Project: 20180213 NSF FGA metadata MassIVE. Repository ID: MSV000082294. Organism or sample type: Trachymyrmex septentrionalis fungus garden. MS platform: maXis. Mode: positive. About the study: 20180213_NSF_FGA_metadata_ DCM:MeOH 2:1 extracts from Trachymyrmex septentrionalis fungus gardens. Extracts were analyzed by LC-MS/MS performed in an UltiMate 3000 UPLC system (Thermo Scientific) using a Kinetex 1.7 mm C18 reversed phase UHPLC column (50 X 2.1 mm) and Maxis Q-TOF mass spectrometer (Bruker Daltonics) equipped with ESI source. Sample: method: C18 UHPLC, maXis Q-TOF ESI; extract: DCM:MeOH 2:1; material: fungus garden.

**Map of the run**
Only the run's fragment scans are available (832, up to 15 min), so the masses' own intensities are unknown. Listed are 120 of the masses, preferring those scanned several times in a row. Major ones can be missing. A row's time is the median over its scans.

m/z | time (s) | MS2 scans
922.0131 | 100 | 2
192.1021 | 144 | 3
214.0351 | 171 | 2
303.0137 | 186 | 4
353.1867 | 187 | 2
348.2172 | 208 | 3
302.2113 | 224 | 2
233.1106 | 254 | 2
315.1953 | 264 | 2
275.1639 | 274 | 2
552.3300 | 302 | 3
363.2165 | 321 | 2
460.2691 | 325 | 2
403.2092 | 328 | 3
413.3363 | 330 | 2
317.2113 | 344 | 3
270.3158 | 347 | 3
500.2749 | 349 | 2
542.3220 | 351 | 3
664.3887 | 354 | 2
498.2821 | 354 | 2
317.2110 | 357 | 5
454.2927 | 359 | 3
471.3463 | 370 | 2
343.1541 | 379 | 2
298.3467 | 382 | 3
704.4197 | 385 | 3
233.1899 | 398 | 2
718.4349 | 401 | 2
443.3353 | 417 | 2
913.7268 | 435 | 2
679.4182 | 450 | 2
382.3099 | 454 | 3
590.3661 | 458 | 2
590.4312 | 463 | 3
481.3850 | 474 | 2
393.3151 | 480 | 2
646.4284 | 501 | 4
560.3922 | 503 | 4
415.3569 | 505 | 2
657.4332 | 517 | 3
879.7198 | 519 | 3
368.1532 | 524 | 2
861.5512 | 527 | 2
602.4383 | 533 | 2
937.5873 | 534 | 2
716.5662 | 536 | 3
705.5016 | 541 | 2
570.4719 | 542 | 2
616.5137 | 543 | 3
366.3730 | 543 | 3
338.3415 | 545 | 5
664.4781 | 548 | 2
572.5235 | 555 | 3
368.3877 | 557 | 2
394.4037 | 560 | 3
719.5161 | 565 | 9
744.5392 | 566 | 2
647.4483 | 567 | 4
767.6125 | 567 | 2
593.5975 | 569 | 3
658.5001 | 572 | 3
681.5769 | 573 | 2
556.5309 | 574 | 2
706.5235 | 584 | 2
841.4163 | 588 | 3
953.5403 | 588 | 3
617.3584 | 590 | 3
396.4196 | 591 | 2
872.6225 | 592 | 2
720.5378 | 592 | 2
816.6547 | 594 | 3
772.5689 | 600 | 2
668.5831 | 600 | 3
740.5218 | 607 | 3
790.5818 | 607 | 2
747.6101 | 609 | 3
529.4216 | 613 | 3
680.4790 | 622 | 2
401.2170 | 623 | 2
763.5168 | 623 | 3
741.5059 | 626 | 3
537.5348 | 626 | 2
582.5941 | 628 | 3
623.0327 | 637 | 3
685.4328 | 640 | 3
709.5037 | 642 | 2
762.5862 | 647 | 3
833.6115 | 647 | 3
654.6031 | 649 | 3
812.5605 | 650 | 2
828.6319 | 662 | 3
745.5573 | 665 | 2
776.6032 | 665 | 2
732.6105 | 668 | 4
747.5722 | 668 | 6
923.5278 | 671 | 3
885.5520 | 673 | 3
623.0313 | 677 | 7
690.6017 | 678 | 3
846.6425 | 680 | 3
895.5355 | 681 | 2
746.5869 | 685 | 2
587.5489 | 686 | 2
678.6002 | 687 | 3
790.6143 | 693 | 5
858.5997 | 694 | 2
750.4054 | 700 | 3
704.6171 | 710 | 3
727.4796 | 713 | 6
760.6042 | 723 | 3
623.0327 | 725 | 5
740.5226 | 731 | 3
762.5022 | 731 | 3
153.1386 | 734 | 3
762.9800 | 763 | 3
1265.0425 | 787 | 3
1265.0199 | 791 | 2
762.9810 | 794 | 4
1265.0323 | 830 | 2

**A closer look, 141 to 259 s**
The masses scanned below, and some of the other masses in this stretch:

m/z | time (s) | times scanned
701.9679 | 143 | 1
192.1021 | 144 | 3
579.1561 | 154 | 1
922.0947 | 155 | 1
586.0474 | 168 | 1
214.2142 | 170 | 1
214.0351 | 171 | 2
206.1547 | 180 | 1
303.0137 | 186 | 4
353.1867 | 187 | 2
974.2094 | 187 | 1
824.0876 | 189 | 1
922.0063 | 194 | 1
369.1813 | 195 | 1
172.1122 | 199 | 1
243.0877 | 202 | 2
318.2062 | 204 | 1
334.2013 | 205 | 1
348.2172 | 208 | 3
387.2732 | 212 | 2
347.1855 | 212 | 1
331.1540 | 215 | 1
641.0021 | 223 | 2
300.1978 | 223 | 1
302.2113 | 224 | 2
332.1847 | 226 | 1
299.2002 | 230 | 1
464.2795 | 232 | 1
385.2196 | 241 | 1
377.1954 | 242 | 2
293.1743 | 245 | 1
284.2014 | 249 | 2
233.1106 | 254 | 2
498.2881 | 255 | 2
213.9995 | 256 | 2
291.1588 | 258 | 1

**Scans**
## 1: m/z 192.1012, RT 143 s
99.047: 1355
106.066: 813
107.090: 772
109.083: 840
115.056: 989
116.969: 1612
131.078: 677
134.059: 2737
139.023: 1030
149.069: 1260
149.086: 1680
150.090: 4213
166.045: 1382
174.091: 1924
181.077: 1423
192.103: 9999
Composition C11H14NO2+; not identified further.

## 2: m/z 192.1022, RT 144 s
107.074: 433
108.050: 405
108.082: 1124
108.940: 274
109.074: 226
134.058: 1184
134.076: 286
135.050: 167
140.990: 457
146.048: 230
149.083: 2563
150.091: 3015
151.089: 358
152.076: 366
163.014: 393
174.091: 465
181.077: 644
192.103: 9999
Composition C11H14NO2+; not identified further. A better scan would help confirm this. Confidence 0.98.
Peak assignments: m/z 108.082 C7H10N+; m/z 150.091 C9H12NO+; m/z 174.091 C11H12NO+; m/z 192.103 C11H14NO2+ (precursor)

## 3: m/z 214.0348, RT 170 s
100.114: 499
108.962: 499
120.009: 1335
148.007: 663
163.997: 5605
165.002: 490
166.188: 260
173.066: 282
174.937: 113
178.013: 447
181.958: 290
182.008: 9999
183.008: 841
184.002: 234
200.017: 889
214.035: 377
Mass differences fit CH4O to 182.008. Ranked ion formulas (unconfirmed): C8H8NO6+ 0.86. Top candidate: [M+H]+ of C8H7NO6. Assuming C8H8NO6+: assigned ions: 200.017 C7H6NO6+, 182.008 C7H4NO5+. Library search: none.

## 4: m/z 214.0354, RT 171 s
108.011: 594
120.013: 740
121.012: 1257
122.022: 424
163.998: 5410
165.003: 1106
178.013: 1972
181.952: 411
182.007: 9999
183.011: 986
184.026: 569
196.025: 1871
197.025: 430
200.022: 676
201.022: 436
Likely formula C8H7NO6 ([M+H]+, ion C8H8NO6+). Confidence 0.96.
Peak assignments: m/z 121.012 C3H5O5+; m/z 182.007 C7H4NO5+

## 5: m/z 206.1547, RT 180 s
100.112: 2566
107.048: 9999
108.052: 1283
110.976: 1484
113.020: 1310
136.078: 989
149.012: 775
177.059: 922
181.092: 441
Best ion formula, uncertain: C13H20NO+. Confidence 0.65.
Peak assignments: m/z 100.112 C6H14N+; m/z 107.048 C7H7O+
Structure candidates for C13H19NO [M+H]+, most likely first: 2-(azepan-1-ylmethyl)phenol, Oc1ccccc1CN1CCCCCC1: 0.13; 2-[(cyclohexylamino)methyl]phenol, Oc1ccccc1CNC1CCCCC1: 0.04; none of these: 0.83

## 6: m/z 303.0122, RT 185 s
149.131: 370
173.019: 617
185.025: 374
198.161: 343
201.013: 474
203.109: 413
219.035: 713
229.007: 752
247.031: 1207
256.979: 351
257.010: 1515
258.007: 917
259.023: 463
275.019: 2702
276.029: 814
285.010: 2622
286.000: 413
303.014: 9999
Best ion formula, uncertain: C14H7O8+.

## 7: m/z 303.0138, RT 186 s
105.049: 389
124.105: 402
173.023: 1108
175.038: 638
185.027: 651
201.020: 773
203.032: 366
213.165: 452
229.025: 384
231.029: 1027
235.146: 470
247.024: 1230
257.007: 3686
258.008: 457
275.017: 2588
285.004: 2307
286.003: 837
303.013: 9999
Formula C14H6O8, ion [M+H]+. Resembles Ellagic acid (c1(O)c(O)cc2c(=O)oc3c(O)c(O)cc4c(=O)oc1c2c34) but not peak for peak; possibly an isomer. Class: Tannins.
Peak assignments: m/z 203.032 C11H7O4+; m/z 231.029 C12H7O5+; m/z 247.024 C12H7O6+; m/z 275.017 C13H7O7+; m/z 303.013 C14H7O8+ (precursor)

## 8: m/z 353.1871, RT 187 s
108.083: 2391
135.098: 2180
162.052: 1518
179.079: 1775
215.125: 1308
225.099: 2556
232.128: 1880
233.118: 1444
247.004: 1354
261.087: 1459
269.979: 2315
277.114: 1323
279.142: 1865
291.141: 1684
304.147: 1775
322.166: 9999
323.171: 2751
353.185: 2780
Likely formula C21H24N2O3 ([M+H]+, ion C21H25N2O3+). Some main peaks are unassigned, so the spectrum may be mixed.

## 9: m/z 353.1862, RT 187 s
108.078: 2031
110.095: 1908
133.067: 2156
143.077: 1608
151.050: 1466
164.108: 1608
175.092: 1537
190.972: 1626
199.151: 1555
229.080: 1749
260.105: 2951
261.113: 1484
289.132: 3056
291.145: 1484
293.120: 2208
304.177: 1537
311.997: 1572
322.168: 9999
Likely formula C21H24N2O3 ([M+H]+, ion C21H25N2O3+). Confidence 0.84.
Peak assignments: m/z 110.095 C7H12N+; m/z 151.050 C7H7N2O2+; m/z 164.108 C10H14NO+; m/z 260.105 C18H14NO+; m/z 289.132 C19H17N2O+
Structure candidates for C21H24N2O3 [M+H]+, most likely first: Gelsevirine, C=CC12CN(C)C3C4COC(CC41)C1(C(=O)N(OC)c4ccccc41)C32: 0.36; none of these: 0.64

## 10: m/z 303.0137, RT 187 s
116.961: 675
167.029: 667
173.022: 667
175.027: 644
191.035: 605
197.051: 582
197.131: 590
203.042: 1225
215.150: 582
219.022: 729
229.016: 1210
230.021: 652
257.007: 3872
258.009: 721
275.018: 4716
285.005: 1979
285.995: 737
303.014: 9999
[M+H]+ of C14H6O8; best candidate, uncertain: Ellagic acid, O=c1oc2c(O)c(O)cc3c(=O)oc4c(O)c(O)cc1c4c23.

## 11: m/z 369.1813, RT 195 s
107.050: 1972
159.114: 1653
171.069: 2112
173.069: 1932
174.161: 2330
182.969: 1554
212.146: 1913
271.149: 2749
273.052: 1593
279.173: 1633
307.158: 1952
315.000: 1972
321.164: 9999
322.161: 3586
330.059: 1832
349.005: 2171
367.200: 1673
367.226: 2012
Best ion formula, uncertain: C21H25N2O4+. Some main peaks are unassigned, so the spectrum may be mixed.

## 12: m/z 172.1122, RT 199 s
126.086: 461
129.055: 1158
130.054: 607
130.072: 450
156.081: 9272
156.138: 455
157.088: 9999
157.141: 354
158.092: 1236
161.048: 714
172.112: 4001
By mass alone: 156.081 C11H10N+. Ranked ion formulas (unconfirmed): C12H14N+ 0.93. Top candidate: [M+H]+ of C12H13N. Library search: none.

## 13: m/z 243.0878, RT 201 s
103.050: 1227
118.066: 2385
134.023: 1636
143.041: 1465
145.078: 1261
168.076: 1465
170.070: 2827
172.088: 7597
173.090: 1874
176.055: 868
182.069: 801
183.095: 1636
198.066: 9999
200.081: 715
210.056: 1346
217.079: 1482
C12H10N4O2, [M+H]+: lumichrome or an isomer (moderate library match). Cc1cc2nc3nc(O)nc(O)c3nc2cc1C. Belongs to Pteridines and derivatives.
Peak assignments: m/z 118.066 C8H8N+; m/z 170.070 C10H8N3+; m/z 172.088 C10H10N3+; m/z 198.066 C11H8N3O+; m/z 200.081 C11H10N3O+

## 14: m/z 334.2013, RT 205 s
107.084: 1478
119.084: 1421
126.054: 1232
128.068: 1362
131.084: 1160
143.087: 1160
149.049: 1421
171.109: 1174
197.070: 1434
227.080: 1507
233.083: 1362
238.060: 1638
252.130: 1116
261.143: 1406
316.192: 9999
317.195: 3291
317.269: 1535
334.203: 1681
Composition C19H28NO4+; not identified further. Some main peaks are unassigned, so the spectrum may be mixed.

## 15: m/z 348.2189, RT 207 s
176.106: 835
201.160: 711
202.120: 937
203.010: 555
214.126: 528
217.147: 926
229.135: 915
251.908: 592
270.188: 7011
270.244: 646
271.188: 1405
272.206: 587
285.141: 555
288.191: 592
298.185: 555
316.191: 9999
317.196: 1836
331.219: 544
Likely formula C20H29NO4 ([M+H]+, ion C20H30NO4+). A better scan would help confirm this. Confidence 0.74.
Peak assignments: m/z 176.106 C11H14NO+; m/z 271.188 C15H27O4+; m/z 316.191 C19H26NO3+

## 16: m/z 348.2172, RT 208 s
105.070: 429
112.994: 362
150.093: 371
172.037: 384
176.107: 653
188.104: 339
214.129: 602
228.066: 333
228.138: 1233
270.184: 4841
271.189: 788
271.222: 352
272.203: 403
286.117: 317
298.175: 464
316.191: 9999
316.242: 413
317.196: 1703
Likely formula C20H29NO4 ([M+H]+, ion C20H30NO4+). Confidence 0.84.
Peak assignments: m/z 105.070 C8H9+; m/z 176.107 C11H14NO+; m/z 228.138 C15H18NO+; m/z 270.184 C18H24NO+; m/z 316.191 C19H26NO3+

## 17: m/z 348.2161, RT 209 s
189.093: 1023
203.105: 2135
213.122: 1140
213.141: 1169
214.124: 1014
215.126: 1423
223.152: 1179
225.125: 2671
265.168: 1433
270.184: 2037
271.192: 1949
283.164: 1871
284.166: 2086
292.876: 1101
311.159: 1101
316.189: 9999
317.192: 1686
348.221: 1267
Likely formula C20H29NO4 ([M+H]+, ion C20H30NO4+). Confidence 0.79.
Peak assignments: m/z 203.105 C13H15O2+; m/z 215.126 C11H19O4+; m/z 270.184 C18H24NO+; m/z 284.166 C18H22NO2+; m/z 316.189 C19H26NO3+

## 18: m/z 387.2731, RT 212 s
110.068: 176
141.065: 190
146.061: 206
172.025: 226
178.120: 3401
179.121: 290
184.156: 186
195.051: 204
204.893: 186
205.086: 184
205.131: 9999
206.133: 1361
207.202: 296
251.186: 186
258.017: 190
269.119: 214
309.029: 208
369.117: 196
Composition C20H36N4NaO2+; not identified further. Confidence 0.98.
Peak assignments: m/z 178.120 C9H17NNaO+; m/z 205.131 C10H18N2NaO+

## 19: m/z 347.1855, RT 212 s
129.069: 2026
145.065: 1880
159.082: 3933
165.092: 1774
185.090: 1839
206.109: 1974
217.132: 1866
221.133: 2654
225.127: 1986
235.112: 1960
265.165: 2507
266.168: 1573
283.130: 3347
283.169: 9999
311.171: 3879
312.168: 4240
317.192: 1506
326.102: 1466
Likely formula C20H26O5 ([M+H]+, ion C20H27O5+).

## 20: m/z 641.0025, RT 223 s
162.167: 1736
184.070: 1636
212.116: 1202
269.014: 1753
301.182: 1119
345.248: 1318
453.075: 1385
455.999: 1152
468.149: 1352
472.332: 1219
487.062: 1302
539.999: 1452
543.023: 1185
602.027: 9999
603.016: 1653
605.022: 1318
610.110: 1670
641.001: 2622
Mass differences fit HCl to 605.022, H3PO4 to 543.023. No confident formula. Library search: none.

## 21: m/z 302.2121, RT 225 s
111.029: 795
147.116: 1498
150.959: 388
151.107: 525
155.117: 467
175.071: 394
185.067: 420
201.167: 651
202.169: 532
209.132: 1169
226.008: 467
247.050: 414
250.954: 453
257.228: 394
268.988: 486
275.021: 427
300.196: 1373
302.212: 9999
Ranked ion formulas (unconfirmed): C19H28NO2+ 0.17. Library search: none.

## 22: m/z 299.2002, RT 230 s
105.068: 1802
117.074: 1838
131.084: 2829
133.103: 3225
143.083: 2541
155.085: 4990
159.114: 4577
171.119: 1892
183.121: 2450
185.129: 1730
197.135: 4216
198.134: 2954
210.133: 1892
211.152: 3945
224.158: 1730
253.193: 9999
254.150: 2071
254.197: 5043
Tentatively CC(C)c1ccc2c(c1)C(O)CC1C(C)(C(=O)O)CCCC21C or a related isomer (C20H28O3, [M+H-H2O]+). Some main peaks are unassigned, so the spectrum may be mixed.

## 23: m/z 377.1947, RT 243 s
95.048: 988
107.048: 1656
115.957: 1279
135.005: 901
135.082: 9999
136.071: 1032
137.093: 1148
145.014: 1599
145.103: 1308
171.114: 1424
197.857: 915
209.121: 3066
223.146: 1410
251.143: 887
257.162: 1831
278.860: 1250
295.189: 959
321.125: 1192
Composition C21H29O6+; not identified further. Some main peaks are unassigned, so the spectrum may be mixed.

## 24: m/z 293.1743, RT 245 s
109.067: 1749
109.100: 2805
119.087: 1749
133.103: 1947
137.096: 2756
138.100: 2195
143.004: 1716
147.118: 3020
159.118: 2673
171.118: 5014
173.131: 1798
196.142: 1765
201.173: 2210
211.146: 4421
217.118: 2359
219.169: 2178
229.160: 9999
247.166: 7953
Likely formula C17H24O4 ([M+H]+, ion C17H25O4+).

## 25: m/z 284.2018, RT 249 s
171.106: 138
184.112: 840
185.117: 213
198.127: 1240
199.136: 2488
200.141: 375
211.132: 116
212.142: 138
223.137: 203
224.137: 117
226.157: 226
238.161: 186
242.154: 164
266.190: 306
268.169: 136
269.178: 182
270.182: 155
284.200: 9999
Likely formula C19H25NO ([M+H]+, ion C19H26NO+). Confidence 0.93.
Peak assignments: m/z 184.112 C13H14N+; m/z 198.127 C14H16N+; m/z 212.142 C15H18N+; m/z 226.157 C16H20N+; m/z 242.154 C16H20NO+; m/z 266.190 C19H24N+; m/z 268.169 C18H22NO+; m/z 284.200 C19H26NO+ (precursor)

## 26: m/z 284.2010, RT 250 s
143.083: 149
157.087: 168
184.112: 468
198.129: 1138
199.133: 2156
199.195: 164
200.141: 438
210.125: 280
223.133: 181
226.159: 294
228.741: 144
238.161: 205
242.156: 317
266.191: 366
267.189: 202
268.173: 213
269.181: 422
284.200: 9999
Mass differences fit H2O to 266.191. Ranked ion formulas (unconfirmed): C19H26NO+ 0.91. Top candidate: [M+H]+ of C19H25NO. Assuming C19H26NO+: peaks explained: 266.191 C19H24N+, 226.159 C16H20N+, 198.129 C14H16N+, 184.112 C13H14N+. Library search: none.

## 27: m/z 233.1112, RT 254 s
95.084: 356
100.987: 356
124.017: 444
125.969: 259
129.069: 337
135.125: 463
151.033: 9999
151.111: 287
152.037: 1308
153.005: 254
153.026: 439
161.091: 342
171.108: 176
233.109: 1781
[M+H]+ of C13H16N2S, probably N-Cyclohexyl-1,3-benzothiazol-2-amine, c1ccc2sc(NC3CCCCC3)nc2c1. Confidence 0.74. Class: Benzothiazoles.
Peak assignments: m/z 151.033 C7H7N2S+ (piece *Nc1nc2ccccc2s1); m/z 233.109 C13H17N2S+ (precursor)
Structure candidates for C13H16N2S [M+H]+, most likely first: N-Cyclohexyl-1,3-benzothiazol-2-amine, c1ccc2sc(NC3CCCCC3)nc2c1: 0.74; none of these: 0.26

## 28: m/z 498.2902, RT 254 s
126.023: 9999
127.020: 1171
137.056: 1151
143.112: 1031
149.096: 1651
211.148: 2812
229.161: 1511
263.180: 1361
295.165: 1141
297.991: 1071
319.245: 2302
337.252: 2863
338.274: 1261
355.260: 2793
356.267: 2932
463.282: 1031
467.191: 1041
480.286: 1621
Best ion formula, uncertain: C26H44NO6S+. Confidence 0.84. Class: Steroids and steroid derivatives.
Peak assignments: m/z 126.023 C2H8NO3S+; m/z 127.020 C6H7OS+; m/z 149.096 C10H13O+; m/z 211.148 C16H19+; m/z 229.161 C13H25OS+; m/z 263.180 C20H23+; m/z 355.260 C24H35O2+

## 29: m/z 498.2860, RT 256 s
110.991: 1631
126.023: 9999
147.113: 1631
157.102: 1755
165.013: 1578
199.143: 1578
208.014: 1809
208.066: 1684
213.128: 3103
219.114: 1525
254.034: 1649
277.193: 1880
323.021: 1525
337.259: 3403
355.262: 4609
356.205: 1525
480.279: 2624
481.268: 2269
Composition C26H44NO6S+; not identified further. Confidence 0.92. Class: Steroids and steroid derivatives.
Peak assignments: m/z 126.023 C2H8NO3S+; m/z 157.102 C12H13+; m/z 213.128 C15H17O+; m/z 337.259 C17H37O6+; m/z 355.262 C24H35O2+; m/z 356.205 C18H30NO6+; m/z 480.279 C26H42NO5S+

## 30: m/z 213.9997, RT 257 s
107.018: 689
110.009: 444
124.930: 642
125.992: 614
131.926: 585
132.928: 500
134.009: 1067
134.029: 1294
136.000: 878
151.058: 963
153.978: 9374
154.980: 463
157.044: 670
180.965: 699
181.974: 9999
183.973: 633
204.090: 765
Likely inorganic or metal-containing ion. Confidence 0.80.

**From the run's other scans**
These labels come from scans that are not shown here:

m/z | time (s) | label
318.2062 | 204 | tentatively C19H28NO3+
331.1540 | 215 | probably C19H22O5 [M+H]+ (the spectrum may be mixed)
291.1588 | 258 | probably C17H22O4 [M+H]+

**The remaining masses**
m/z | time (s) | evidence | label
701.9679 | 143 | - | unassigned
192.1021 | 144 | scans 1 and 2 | probably C11H14NO2+
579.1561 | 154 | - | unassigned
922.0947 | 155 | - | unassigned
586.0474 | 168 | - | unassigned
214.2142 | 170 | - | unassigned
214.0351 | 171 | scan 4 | probably C8H7NO6 [M+H]+
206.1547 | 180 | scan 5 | tentatively C13H20NO+
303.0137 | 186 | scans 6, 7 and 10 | tentatively Ellagic acid or an isomer, C14H6O8 [M+H]+
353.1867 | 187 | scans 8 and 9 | probably C21H24N2O3 [M+H]+ (the spectrum may be mixed)
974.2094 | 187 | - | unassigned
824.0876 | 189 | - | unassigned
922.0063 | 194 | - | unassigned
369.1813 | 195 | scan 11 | tentatively C21H25N2O4+ (the spectrum may be mixed)
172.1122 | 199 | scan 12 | unassigned
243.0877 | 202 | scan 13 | tentatively lumichrome or an isomer, C12H10N4O2 [M+H]+
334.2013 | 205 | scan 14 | probably C19H28NO4+ (the spectrum may be mixed)
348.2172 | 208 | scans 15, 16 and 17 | probably C20H29NO4 [M+H]+
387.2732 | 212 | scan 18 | C20H36N4NaO2+
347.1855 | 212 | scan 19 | probably C20H26O5 [M+H]+
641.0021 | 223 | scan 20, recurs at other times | unassigned (perhaps background, or a peak's tail)
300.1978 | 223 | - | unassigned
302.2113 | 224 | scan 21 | unassigned
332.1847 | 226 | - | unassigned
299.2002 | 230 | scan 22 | tentatively CC(C)c1ccc2c(c1)C(O)CC1C(C)(C(=O)O)CCCC21C or an isomer, C20H28O3 [M+H-H2O]+ (the spectrum may be mixed)
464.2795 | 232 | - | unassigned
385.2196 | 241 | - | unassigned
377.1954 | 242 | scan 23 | probably C21H29O6+ (the spectrum may be mixed)
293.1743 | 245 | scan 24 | probably C17H24O4 [M+H]+
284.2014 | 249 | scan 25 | probably C19H25NO [M+H]+
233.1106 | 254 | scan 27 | likely N-Cyclohexyl-1,3-benzothiazol-2-amine, C13H16N2S [M+H]+, usually a lab contaminant
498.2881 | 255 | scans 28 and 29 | tentatively C26H44NO6S+
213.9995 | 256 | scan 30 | probably an inorganic or metal-containing ion